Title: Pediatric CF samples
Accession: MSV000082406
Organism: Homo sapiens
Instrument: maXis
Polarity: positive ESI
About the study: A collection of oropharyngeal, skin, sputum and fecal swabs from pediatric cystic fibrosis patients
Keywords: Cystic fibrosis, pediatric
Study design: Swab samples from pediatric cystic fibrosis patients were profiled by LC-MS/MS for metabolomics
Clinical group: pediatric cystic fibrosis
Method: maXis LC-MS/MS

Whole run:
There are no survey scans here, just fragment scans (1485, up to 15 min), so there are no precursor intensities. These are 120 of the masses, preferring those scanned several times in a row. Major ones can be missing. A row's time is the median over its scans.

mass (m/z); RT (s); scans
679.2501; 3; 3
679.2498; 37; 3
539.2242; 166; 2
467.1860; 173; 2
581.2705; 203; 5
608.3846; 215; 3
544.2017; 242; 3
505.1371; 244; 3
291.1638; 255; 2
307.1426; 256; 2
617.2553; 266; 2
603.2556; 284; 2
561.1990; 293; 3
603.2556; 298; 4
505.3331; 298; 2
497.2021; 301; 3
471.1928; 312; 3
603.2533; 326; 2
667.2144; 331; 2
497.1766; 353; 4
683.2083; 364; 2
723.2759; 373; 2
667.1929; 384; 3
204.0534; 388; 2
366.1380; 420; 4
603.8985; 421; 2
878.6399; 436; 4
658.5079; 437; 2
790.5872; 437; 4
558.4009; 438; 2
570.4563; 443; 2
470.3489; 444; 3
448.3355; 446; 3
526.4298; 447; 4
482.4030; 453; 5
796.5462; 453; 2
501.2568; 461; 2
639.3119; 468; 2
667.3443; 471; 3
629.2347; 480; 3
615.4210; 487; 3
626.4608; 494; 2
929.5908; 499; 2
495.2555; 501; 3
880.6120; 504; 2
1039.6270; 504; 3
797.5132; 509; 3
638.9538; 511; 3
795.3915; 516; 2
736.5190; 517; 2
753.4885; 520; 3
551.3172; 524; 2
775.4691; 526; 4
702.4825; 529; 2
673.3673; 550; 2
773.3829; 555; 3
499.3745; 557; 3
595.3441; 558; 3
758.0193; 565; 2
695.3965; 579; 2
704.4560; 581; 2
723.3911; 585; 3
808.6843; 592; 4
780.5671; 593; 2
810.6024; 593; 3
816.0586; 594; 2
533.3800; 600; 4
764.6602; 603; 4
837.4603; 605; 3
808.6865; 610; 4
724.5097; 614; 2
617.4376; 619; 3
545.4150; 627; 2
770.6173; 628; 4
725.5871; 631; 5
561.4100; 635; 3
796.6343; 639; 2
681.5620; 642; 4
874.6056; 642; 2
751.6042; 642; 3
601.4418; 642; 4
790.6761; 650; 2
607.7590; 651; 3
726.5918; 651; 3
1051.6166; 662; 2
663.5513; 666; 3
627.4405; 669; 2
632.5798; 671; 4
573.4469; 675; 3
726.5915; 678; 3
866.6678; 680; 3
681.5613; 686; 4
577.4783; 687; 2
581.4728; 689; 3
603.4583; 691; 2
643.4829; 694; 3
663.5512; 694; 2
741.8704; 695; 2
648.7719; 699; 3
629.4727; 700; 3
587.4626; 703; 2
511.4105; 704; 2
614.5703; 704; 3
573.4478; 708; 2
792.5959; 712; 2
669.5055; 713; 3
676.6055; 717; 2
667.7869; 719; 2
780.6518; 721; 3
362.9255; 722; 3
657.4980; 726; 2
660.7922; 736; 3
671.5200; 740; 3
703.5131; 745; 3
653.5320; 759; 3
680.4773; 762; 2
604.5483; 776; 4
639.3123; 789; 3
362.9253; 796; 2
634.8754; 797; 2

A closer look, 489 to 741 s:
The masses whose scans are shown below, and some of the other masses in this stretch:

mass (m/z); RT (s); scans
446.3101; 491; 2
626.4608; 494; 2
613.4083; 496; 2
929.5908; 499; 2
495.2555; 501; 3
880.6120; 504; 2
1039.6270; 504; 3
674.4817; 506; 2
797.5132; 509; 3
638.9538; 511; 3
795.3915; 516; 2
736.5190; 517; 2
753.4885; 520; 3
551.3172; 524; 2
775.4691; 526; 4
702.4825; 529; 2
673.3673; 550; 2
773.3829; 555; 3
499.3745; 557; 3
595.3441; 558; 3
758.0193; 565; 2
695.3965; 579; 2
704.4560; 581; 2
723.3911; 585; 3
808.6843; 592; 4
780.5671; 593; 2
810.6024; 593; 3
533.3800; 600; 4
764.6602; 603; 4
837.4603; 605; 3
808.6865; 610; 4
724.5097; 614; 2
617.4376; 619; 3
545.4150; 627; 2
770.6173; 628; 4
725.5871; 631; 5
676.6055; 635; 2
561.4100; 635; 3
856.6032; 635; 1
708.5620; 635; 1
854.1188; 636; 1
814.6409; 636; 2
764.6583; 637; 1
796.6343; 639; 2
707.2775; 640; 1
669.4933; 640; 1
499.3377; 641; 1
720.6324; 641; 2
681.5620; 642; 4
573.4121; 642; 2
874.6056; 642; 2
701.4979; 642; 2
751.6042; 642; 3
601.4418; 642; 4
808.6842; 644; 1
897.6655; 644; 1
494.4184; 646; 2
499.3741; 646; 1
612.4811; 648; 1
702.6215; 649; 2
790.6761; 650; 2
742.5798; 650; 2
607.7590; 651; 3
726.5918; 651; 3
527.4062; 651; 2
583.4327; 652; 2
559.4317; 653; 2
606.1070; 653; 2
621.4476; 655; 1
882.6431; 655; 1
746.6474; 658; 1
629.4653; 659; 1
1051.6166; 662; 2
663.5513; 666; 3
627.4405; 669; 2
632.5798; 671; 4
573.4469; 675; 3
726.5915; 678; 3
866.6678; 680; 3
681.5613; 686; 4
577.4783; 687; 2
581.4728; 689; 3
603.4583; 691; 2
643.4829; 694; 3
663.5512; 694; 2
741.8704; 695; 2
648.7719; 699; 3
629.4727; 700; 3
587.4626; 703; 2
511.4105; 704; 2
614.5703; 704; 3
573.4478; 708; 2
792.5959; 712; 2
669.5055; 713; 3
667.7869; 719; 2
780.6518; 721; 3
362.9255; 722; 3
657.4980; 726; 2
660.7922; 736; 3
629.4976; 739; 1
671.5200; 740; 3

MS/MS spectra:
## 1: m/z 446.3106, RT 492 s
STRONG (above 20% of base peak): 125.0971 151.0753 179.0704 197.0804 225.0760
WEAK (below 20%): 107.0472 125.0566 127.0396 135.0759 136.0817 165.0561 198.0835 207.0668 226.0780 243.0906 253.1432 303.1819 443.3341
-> Ion C23H44NO7+, likely [M+NH4]+ of C23H40O7; structure open.
Peak assignments:
  225.0760 C11H13O5+
  197.0804 C10H13O4+
  179.0704 C10H11O3+
  151.0753 C9H11O2+

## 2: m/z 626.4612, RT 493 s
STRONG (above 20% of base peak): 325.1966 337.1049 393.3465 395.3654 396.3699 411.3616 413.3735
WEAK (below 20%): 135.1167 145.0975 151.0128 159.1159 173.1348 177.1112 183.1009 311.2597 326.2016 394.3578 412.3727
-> Best ion formula, uncertain: C35H64NO8+. A better scan would help confirm this.

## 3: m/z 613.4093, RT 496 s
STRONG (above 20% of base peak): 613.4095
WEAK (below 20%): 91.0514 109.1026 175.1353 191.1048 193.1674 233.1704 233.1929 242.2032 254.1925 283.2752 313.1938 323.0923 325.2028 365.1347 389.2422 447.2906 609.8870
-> Best ion formula, uncertain: C35H58NaO7+. A better scan would help confirm this.

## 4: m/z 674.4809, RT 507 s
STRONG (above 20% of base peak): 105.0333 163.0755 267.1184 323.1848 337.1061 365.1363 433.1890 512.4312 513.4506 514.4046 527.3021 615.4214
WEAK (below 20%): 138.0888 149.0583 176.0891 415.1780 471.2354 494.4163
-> Best ion formula, uncertain: C36H68NO10+. A better scan would help confirm this.

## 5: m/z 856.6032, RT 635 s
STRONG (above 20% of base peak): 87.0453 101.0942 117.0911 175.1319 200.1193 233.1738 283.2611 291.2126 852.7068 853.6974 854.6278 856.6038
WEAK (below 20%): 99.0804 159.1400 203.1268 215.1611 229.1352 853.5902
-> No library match. Formula: undetermined. Fragments with one fitting formula: 117.0911 C6H13O2+, 99.0804 C6H11O+.

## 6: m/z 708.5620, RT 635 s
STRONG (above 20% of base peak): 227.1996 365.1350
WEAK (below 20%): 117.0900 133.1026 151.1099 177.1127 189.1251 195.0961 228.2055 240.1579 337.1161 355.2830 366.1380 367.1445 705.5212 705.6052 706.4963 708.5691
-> Ion C38H78NO10+, likely [M+NH4]+ of C38H74O10; structure open.
Peak assignments:
  227.1996 C14H27O2+
  117.0900 C6H13O2+
Chance of each structure for C38H74O10 [M+NH4]+:
  CCCCCCCCCCCC(=O)OCCOCCOCCOCCOCCOCCOCCOC(=O)CCCCCCCCCCC, p=49%
  something else, p=51%

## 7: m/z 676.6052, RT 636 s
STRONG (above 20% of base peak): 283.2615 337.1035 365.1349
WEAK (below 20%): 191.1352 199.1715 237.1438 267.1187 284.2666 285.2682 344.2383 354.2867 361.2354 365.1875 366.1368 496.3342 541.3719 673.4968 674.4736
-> Best ion formula, uncertain: C39H82NO7+.

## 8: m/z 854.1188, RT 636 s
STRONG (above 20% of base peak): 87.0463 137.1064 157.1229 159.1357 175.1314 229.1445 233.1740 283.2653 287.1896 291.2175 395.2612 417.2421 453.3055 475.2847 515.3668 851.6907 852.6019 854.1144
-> Best ion formula, uncertain: C24H39N7O19P3S+.
Peak assignments:
  854.1144 C24H39N7O19P3S+ (precursor)
  453.3055 C21H39N7O4+•
  233.1740 C12H25O4+
  137.1064 C8H13N2+

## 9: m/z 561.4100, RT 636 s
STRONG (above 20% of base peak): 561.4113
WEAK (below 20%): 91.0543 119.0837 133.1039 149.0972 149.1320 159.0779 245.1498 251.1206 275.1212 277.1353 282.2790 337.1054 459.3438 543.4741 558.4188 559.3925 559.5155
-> Best ion formula, uncertain: C34H57O6+. A better scan would help confirm this.

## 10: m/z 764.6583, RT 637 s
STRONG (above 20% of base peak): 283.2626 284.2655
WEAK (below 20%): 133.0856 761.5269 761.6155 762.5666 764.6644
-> Tentatively CCCCCCCCCCCCCCCC(=O)OCCOCCOCCOCCOCCOCCOCCOCCCCCCCCCCCCC or a related isomer (C43H86O9, [M+NH4]+).
Peak assignments:
  764.6644 C43H90NO9+ (precursor)
  283.2626 C18H35O2+

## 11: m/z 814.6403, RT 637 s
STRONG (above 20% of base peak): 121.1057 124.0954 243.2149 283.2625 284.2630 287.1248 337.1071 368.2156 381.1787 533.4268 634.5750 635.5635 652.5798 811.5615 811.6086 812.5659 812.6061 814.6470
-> Likely the lipid HexCer 40:2;O4 (C46H87NO10, [M+H]+). A better scan would help confirm this.
Peak assignments:
  814.6470 C46H88NO10+ (precursor)
  652.5798 C44H76O3+•
  635.5635 C43H73NO2+•
  634.5750 C40H76NO4+
  381.1787 C19H27NO7+•
  283.2625 C18H35O2+

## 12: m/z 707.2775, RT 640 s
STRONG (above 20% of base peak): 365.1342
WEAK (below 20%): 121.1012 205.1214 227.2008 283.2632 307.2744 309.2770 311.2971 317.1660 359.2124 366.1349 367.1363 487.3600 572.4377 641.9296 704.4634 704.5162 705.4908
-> Best ion formula, uncertain: C40H44NaO10+. A better scan would help confirm this.
Peak assignments:
  365.1342 C20H22NaO5+
  227.2008 C14H27O2+
  121.1012 C9H13+

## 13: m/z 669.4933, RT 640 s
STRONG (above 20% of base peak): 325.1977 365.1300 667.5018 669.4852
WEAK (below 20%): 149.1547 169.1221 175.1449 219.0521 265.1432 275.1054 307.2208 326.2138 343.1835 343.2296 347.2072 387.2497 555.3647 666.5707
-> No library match. Formula: undetermined. Fragments with one fitting formula: 169.1221 C10H17O2+.

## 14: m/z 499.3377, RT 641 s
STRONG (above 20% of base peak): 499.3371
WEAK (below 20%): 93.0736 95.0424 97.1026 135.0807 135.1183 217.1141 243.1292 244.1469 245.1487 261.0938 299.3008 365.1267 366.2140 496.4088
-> Best ion formula, uncertain: C29H48NaO5+. Another ion of the same compound would help confirm this.

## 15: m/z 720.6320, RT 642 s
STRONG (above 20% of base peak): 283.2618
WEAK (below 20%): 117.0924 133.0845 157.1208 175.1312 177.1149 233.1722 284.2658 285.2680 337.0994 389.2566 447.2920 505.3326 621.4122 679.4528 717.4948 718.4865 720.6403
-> Tentatively CCCCCCCCCCCCCCCC(=O)OCCOCCOCCOCCOCCOCCOCCCCCCCCCCCCC or a related isomer (C41H82O8, [M+NH4]+). A better scan would help confirm this.
Peak assignments:
  720.6403 C41H86NO8+ (precursor)
  283.2618 C18H35O2+

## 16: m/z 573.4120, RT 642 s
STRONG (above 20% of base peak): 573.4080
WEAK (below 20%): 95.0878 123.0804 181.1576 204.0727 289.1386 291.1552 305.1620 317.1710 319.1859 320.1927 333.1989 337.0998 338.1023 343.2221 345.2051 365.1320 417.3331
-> Best ion formula, uncertain: C33H58NaO6+. A better scan would help confirm this.

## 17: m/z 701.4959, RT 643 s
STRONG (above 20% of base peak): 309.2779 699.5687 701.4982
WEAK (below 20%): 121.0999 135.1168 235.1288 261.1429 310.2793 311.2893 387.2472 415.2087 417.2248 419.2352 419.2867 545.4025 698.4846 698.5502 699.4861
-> Best ion formula, uncertain: C42H69O8+. A better scan would help confirm this.
Peak assignments:
  701.4982 C42H69O8+ (precursor)
  545.4025 C30H57O8+
  417.2248 C24H33O6+
  415.2087 C24H31O6+
  309.2779 C20H37O2+
  135.1168 C10H15+
  121.0999 C9H13+

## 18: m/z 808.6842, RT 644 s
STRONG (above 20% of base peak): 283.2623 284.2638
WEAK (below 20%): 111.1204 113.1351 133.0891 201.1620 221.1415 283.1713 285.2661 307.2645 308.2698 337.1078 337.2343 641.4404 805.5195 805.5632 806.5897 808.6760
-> Tentatively CCCCCCCCCCCCCCCC(=O)OCCOCCOCCOCCOCCOCCOCCOCCOCCCCCCCCCCCCC or a related isomer (C45H90O10, [M+NH4]+). A better scan would help confirm this.
Peak assignments:
  808.6760 C45H94NO10+ (precursor)
  283.2623 C18H35O2+

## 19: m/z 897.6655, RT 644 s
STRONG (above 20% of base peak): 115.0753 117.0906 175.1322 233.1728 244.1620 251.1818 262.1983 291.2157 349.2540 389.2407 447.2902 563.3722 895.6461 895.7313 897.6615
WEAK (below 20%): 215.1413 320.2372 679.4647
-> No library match. Formula: undetermined. Fragments with one fitting formula: 117.0906 C6H13O2+, 115.0753 C6H11O2+.

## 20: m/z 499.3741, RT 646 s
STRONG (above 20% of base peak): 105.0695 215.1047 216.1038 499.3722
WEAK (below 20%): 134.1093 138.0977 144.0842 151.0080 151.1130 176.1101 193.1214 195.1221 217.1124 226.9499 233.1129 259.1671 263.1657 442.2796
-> Best ion formula, uncertain: C30H52NaO4+.
Peak assignments:
  499.3722 C30H52NaO4+ (precursor)
  259.1671 C15H24NaO2+
  233.1129 C12H18NaO3+
  215.1047 C12H16NaO2+
  193.1214 C12H17O2+
  105.0695 C8H9+

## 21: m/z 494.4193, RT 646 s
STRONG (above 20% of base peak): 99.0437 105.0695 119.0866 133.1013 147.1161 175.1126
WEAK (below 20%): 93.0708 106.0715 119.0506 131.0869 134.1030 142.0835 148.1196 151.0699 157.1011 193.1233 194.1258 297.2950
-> Ion C30H56NO4+, likely [M+NH4]+ of C30H52O4; structure open.
Peak assignments:
  157.1011 C12H13+
  147.1161 C11H15+
  133.1013 C10H13+
  105.0695 C8H9+
  99.0437 C5H7O2+

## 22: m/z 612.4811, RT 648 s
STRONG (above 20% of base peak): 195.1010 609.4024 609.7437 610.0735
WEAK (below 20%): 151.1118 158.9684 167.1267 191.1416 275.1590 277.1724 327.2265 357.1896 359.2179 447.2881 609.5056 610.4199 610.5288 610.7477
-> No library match. Formula: undetermined. Fragments with one fitting formula: 151.1118 C10H15O+.

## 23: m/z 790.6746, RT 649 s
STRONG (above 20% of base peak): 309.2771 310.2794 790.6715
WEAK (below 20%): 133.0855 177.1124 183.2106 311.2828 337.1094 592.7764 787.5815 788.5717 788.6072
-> Ion C45H92NO9+, likely [M+NH4]+ of C45H88O9; structure open.
Peak assignments:
  790.6715 C45H92NO9+ (precursor)
  309.2771 C20H37O2+
Chance of each structure for C45H88O9 [M+NH4]+:
  CCCCCCCCC=CCCCCCCCC(=O)OCCOCCOCCOCCOCCOCCOCCOCCCCCCCCCCCCC (in silico), p=20%
  something else, p=80%

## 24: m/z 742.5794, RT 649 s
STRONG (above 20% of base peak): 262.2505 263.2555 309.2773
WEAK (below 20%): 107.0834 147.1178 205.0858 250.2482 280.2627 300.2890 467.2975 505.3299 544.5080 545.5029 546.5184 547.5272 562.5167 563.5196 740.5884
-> Composition C42H80NO9+; not identified further. A better scan would help confirm this.

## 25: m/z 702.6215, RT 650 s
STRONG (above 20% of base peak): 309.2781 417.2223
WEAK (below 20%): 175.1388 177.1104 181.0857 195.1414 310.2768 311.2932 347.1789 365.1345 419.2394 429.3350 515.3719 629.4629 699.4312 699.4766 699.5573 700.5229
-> Best ion formula, uncertain: C41H84NO7+.
Peak assignments:
  311.2932 C20H39O2+
  309.2781 C20H37O2+

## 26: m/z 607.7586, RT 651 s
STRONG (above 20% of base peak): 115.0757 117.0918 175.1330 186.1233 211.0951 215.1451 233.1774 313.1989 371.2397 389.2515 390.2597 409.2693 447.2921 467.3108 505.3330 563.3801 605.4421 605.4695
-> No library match. Formula: undetermined. Fragments with one fitting formula: 115.0757 C6H11O2+.

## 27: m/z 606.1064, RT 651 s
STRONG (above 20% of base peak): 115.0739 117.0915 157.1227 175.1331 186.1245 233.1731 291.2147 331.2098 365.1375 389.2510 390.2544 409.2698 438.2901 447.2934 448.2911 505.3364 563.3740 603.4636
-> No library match. Formula: undetermined. Fragments with one fitting formula: 157.1227 C9H17O2+, 117.0915 C6H13O2+.

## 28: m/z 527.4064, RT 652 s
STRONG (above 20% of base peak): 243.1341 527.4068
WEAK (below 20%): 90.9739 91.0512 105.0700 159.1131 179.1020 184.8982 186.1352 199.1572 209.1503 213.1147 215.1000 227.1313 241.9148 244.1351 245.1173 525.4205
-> Best ion formula, uncertain: C32H56NaO4+.
Peak assignments:
  527.4068 C32H56NaO4+ (precursor)
  243.1341 C14H20NaO2+
  105.0700 C8H9+

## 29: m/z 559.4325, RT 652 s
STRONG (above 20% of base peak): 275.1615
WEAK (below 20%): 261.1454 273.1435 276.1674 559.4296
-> Best ion formula, uncertain: C33H60NaO5+.
Peak assignments:
  559.4296 C33H60NaO5+ (precursor)
  275.1615 C15H24NaO3+
  261.1454 C14H22NaO3+

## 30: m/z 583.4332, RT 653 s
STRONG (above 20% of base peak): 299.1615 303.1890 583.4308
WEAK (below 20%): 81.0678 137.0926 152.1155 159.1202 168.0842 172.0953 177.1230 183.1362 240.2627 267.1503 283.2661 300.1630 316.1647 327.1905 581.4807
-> Best ion formula, uncertain: C37H59O5+. A better scan would help confirm this.

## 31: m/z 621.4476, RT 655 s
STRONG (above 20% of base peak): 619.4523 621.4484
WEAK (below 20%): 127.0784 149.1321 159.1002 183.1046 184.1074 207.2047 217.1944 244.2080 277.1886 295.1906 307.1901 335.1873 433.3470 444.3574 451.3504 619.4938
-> Best ion formula, uncertain: C38H62NaO5+. Another ion of the same compound would help confirm this.

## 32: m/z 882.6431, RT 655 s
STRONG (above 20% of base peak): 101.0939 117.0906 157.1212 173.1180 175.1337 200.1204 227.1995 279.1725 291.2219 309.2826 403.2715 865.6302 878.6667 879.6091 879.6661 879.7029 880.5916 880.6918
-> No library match. Formula: undetermined. Fragments with one fitting formula: 117.0906 C6H13O2+.

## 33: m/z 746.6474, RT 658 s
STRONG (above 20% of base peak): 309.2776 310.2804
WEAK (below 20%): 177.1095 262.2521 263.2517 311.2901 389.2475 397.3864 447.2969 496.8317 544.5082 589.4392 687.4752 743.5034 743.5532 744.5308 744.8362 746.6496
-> Best ion formula, uncertain: C43H88NO8+. Another ion of the same compound would help confirm this.
Peak assignments:
  746.6496 C43H88NO8+ (precursor)
  309.2776 C20H37O2+
  262.2521 C18H32N+

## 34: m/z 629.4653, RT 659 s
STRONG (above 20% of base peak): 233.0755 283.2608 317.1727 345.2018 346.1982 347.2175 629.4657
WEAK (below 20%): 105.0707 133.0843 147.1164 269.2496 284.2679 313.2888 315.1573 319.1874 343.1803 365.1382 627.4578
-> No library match. Formula: undetermined. Fragments with one fitting formula: 147.1164 C11H15+.

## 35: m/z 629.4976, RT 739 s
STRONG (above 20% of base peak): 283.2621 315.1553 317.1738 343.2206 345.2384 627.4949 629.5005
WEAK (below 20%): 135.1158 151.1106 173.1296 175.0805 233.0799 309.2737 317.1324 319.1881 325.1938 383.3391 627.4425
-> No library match. Formula: undetermined. Fragments with one fitting formula: 135.1158 C10H15+.

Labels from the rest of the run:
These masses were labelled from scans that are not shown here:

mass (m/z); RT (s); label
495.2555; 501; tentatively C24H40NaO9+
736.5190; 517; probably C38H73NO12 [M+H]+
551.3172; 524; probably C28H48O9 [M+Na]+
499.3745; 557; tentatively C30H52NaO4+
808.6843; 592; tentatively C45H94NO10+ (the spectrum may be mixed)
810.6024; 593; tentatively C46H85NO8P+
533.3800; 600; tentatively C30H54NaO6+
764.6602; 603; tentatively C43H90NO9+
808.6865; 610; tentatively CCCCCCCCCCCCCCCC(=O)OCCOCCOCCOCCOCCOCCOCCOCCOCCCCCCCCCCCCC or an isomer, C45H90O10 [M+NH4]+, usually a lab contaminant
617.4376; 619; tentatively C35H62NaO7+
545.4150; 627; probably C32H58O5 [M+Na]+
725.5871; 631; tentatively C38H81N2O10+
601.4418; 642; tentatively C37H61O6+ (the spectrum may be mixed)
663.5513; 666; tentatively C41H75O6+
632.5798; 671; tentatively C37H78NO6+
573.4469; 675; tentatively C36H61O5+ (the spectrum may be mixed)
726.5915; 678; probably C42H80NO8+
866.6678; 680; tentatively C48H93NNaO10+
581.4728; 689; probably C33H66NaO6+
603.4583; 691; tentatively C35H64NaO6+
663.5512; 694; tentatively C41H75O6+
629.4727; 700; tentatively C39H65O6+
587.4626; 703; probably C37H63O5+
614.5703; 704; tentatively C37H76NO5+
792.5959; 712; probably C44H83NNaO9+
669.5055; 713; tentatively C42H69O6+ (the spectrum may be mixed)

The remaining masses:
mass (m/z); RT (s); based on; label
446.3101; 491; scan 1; probably C23H40O7 [M+NH4]+
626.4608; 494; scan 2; tentatively C35H64NO8+
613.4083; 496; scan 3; tentatively C35H58NaO7+
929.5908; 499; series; likely a PEG-type polymer or detergent, in a series 44.026 Da apart in neutral mass
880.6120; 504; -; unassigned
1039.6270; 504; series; likely a PEG-type polymer or detergent, in a series 44.026 Da apart in neutral mass
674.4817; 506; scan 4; tentatively C36H68NO10+
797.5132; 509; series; likely a PEG-type polymer or detergent, in a series 44.026 Da apart in neutral mass
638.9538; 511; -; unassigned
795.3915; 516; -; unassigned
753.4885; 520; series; likely a PEG-type polymer or detergent, in a series 44.026 Da apart in neutral mass
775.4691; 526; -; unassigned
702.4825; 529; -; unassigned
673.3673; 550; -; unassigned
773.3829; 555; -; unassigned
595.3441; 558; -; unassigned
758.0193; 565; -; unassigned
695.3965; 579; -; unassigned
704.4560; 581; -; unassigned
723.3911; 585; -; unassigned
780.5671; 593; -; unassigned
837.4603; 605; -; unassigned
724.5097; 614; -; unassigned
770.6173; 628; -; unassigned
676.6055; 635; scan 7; tentatively C39H82NO7+
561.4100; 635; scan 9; tentatively C34H57O6+
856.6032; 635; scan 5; unassigned
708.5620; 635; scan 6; probably C38H74O10 [M+NH4]+
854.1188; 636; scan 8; tentatively C24H39N7O19P3S+
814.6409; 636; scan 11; likely HexCer 40:2;O4, C46H87NO10 [M+H]+
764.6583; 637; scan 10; tentatively CCCCCCCCCCCCCCCC(=O)OCCOCCOCCOCCOCCOCCOCCOCCCCCCCCCCCCC or an isomer, C43H86O9 [M+NH4]+, usually a lab contaminant
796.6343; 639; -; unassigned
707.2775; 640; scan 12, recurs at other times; tentatively C40H44NaO10+ (perhaps background, or a peak's tail)
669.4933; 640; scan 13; unassigned
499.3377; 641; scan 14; tentatively C29H48NaO5+
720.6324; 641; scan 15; tentatively CCCCCCCCCCCCCCCC(=O)OCCOCCOCCOCCOCCOCCOCCCCCCCCCCCCC or an isomer, C41H82O8 [M+NH4]+, usually a lab contaminant
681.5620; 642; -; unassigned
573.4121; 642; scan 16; tentatively C33H58NaO6+
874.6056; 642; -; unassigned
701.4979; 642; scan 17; tentatively C42H69O8+
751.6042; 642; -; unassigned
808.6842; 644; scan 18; tentatively CCCCCCCCCCCCCCCC(=O)OCCOCCOCCOCCOCCOCCOCCOCCOCCCCCCCCCCCCC or an isomer, C45H90O10 [M+NH4]+, usually a lab contaminant
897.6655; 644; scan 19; unassigned
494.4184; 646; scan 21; probably C30H52O4 [M+NH4]+
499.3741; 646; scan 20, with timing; probably [M+Na]+ of the molecule that gives 494.4184 (C30H52O4)
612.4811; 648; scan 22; unassigned
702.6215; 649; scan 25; tentatively C41H84NO7+
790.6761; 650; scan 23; probably C45H88O9 [M+NH4]+
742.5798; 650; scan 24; probably C42H80NO9+
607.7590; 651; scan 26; unassigned
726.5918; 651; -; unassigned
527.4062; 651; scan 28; tentatively C32H56NaO4+
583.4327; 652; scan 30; tentatively C37H59O5+
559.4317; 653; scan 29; tentatively C33H60NaO5+
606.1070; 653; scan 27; unassigned
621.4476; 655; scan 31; tentatively C38H62NaO5+
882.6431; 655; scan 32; unassigned
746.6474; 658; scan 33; tentatively C43H88NO8+
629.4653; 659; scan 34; unassigned
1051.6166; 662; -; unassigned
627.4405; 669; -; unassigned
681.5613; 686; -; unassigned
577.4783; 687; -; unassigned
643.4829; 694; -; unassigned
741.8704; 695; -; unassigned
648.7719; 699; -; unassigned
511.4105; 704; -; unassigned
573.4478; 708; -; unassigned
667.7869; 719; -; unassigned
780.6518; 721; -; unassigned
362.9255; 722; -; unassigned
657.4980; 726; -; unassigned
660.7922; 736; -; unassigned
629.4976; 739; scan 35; unassigned
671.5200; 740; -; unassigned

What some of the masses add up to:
- At 646 s, 2 masses probably come from one molecule, C30H52O4: 494.4184 [M+NH4]+ and 499.3741 [M+Na]+.